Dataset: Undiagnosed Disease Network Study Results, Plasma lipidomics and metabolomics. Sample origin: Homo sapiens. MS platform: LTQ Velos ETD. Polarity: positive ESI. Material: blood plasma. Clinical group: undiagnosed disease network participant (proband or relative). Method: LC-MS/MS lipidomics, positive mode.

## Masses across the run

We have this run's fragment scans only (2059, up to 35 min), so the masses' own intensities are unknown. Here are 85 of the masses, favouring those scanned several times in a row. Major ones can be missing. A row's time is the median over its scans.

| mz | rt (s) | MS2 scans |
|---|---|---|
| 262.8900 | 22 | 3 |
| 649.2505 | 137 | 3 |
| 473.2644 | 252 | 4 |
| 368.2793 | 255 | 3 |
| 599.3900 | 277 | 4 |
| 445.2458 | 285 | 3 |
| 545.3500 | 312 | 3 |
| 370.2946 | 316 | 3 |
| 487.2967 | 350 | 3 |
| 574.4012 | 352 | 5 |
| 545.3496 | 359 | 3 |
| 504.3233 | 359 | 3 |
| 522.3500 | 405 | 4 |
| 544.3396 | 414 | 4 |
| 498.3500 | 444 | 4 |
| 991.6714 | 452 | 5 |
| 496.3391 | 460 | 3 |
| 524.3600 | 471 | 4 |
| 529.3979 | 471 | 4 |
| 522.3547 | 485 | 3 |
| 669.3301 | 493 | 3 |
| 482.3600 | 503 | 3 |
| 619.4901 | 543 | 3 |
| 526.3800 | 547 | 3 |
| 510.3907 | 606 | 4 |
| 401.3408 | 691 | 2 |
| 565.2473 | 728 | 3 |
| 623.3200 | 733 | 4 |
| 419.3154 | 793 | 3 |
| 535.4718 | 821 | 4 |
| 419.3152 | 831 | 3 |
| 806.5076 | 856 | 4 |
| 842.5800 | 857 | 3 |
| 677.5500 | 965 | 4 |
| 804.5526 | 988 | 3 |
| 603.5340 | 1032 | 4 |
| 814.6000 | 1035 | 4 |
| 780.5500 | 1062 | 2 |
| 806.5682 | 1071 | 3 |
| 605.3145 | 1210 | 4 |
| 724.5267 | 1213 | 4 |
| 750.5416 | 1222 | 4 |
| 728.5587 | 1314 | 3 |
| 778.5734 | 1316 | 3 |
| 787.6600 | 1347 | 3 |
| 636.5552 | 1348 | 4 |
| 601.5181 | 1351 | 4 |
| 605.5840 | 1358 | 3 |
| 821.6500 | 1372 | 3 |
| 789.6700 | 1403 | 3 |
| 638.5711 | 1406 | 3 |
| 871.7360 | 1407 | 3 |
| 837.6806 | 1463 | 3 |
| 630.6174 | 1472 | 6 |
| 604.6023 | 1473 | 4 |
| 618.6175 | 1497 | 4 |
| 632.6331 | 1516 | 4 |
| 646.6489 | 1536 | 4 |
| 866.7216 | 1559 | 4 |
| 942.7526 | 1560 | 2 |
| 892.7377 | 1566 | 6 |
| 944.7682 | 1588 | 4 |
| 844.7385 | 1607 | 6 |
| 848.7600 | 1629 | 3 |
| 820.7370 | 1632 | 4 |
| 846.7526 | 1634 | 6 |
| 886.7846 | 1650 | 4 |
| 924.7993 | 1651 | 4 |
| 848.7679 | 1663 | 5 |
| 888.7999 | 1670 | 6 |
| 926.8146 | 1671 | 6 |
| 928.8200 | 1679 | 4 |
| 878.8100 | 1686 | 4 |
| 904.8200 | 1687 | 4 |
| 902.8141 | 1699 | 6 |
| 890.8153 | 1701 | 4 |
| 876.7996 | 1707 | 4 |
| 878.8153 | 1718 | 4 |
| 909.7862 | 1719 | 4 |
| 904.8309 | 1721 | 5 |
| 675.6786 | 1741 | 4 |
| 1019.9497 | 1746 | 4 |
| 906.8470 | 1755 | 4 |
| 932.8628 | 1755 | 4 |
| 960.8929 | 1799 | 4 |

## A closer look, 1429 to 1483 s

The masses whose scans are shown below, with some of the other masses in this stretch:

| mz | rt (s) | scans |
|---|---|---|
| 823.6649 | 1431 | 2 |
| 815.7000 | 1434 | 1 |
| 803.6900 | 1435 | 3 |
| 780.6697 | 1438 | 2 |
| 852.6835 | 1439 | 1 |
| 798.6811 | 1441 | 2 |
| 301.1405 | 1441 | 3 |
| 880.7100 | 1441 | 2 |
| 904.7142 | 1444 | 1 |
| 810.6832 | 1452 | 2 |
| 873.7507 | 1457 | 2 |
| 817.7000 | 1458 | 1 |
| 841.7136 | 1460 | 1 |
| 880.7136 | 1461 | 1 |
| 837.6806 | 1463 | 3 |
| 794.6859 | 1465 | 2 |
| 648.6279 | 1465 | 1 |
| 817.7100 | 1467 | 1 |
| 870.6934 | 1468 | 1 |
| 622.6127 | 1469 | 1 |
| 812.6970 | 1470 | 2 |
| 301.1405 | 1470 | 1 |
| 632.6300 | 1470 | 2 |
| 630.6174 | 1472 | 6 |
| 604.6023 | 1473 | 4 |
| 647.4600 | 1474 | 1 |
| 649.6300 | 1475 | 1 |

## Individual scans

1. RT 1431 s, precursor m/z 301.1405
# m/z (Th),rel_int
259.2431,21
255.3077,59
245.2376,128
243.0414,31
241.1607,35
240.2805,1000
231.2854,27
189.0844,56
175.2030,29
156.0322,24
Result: Composition C16H22NaO4+; not identified further. This ion alone may not settle the call. Much of the strong signal is not assigned to this ion.

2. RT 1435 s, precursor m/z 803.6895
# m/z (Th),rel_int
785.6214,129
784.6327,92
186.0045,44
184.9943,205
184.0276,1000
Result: Tentative composition C46H94N2O6P+. The selected precursor is its M+2 isotope peak.

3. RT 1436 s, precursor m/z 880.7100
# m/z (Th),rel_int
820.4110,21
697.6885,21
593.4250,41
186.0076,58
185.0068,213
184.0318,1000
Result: A weak lead: PC O-44:4, C52H98NO7P, [M+H]+. A better scan would help confirm this.

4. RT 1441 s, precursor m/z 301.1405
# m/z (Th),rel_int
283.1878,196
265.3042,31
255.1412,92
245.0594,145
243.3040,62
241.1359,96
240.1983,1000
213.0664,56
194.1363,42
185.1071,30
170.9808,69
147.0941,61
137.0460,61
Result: Composition C16H22NaO4+; not identified further. This ion alone may not settle the call. Much of the strong signal is not assigned to this ion.

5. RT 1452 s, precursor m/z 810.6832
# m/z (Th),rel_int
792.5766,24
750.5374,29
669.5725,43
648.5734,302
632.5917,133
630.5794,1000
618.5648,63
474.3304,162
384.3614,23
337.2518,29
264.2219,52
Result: Composition C48H92NO8+; not identified further. Likely class: Sphingolipids. A better scan would help confirm this.
Annotated peaks: 632.5917 = C45H76O+• | 618.5648 = C36H76NO6+

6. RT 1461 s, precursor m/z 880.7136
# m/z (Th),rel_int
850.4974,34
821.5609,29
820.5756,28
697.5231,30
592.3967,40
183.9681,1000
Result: Tentative composition C52H99NO7P+. A better scan would help confirm this. Much of the strong signal is not assigned to this ion.

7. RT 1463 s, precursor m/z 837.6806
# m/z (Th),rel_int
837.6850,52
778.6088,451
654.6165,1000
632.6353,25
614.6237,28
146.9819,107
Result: Likely the lipid SM 42:1;O2 (C47H95N2O6P, [M+Na]+).
Annotated peaks: 837.6850 = C47H95N2NaO6P+ (precursor) | 778.6088 = C44H86NNaO6P+ (C3H9N lost) | 146.9819 = C2H5NaO4P+

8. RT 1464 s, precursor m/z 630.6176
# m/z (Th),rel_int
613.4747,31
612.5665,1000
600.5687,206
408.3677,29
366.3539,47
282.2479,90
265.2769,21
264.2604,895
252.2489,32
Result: Tentative composition C42H80NO2+. A better scan would help confirm this. Much of the strong signal is not assigned to this ion.

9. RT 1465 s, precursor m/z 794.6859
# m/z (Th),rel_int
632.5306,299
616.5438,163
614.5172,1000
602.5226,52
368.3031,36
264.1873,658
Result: Composition C48H92NO7+; not identified further. A better scan would help confirm this.

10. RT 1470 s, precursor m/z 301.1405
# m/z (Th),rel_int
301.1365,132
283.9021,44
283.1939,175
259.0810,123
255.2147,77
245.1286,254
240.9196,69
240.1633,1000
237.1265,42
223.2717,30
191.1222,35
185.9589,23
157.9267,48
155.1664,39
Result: Composition C16H22NaO4+; not identified further. This ion alone may not settle the call. Much of the strong signal is not assigned to this ion.

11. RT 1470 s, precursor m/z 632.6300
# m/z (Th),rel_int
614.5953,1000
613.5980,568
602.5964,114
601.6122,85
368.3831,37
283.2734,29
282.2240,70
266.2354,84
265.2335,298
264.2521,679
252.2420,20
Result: Composition C42H82NO2+; not identified further. A better scan would help confirm this. Much of the strong signal is not assigned to this ion.

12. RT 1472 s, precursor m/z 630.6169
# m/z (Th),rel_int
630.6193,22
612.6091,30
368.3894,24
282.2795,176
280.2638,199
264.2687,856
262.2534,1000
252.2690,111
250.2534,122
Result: Level 3: Cer 42:2;O2 | C42H81NO3 | [M+H-H2O]+.
Annotated peaks: 630.6193 = C42H80NO2+ (precursor) | 282.2795 = C18H36NO+ | 280.2638 = C18H34NO+ | 264.2687 = C18H34N+ | 262.2534 = C18H32N+ | 252.2690 = C17H34N+ | 250.2534 = C17H32N+

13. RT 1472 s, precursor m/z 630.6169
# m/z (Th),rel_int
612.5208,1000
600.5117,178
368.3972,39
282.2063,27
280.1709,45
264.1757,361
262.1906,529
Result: Composition C42H80NO2+; not identified further. A better scan would help confirm this. Much of the strong signal is not assigned to this ion.

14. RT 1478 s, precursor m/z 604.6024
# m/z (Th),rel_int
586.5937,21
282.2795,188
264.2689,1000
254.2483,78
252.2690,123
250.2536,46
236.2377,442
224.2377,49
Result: Fragments are those of a ceramide. Mass fits Cer 40:1;O2, C40H79NO3, as [M+H-H2O]+.
Annotated peaks: 282.2795 = C18H36NO+ | 264.2689 = C18H34N+ | 254.2483 = C16H32NO+ | 252.2690 = C17H34N+ | 250.2536 = C17H32N+ | 236.2377 = C16H30N+ | 224.2377 = C15H30N+

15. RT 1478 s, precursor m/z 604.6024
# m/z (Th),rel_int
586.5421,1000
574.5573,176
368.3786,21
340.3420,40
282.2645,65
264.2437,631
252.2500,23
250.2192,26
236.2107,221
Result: Composition C40H78NO2+; not identified further. A better scan would help confirm this. Much of the strong signal is not assigned to this ion.

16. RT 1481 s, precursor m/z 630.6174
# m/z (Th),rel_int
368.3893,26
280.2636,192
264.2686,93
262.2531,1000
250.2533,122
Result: Composition C42H80NO2+; not identified further. Likely class: Fatty Acyls.
Annotated peaks: 280.2636 = C18H34NO+ | 264.2686 = C18H34N+ | 262.2531 = C18H32N+ | 250.2533 = C17H32N+

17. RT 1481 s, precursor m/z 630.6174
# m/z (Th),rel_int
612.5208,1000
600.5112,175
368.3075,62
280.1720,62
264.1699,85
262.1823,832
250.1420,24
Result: Composition C42H80NO2+; not identified further. A better scan would help confirm this. Much of the strong signal is not assigned to this ion.

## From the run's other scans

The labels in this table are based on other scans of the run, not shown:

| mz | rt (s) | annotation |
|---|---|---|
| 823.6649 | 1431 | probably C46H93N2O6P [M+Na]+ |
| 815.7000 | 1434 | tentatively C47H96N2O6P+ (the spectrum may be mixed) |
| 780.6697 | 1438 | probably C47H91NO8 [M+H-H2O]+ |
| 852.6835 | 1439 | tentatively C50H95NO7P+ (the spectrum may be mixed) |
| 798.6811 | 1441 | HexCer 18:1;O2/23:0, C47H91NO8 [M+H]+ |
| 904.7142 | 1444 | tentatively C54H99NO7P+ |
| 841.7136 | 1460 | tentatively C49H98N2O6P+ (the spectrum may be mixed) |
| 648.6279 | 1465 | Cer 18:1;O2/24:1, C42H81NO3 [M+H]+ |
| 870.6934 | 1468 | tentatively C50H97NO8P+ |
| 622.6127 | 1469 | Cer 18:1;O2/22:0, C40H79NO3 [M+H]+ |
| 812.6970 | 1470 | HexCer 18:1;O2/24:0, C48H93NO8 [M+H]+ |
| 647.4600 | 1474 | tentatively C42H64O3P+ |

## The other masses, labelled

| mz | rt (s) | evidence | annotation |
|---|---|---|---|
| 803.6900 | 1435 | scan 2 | perhaps an isotope peak of C46H94N2O6P+ |
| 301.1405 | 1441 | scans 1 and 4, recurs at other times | probably C16H22NaO4+ (the spectrum may be mixed) (perhaps background, or a peak's tail) |
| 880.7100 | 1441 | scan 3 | tentatively PC O-44:4, C52H98NO7P [M+H]+ |
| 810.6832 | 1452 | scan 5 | probably C48H92NO8+ |
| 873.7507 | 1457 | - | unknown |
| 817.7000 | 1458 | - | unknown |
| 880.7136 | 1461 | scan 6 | tentatively C52H99NO7P+ (the spectrum may be mixed) |
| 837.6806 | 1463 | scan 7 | likely SM 42:1;O2, C47H95N2O6P [M+Na]+ |
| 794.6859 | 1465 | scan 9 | probably C48H92NO7+ |
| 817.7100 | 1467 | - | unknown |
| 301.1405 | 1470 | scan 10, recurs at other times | probably C16H22NaO4+ (the spectrum may be mixed) (perhaps background, or a peak's tail) |
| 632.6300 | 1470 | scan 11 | probably C42H82NO2+ (the spectrum may be mixed) |
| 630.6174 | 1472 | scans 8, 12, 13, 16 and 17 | Cer 42:2;O2, C42H81NO3 [M+H-H2O]+ |
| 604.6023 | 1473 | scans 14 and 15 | Cer 40:1;O2, C40H79NO3 [M+H-H2O]+ |
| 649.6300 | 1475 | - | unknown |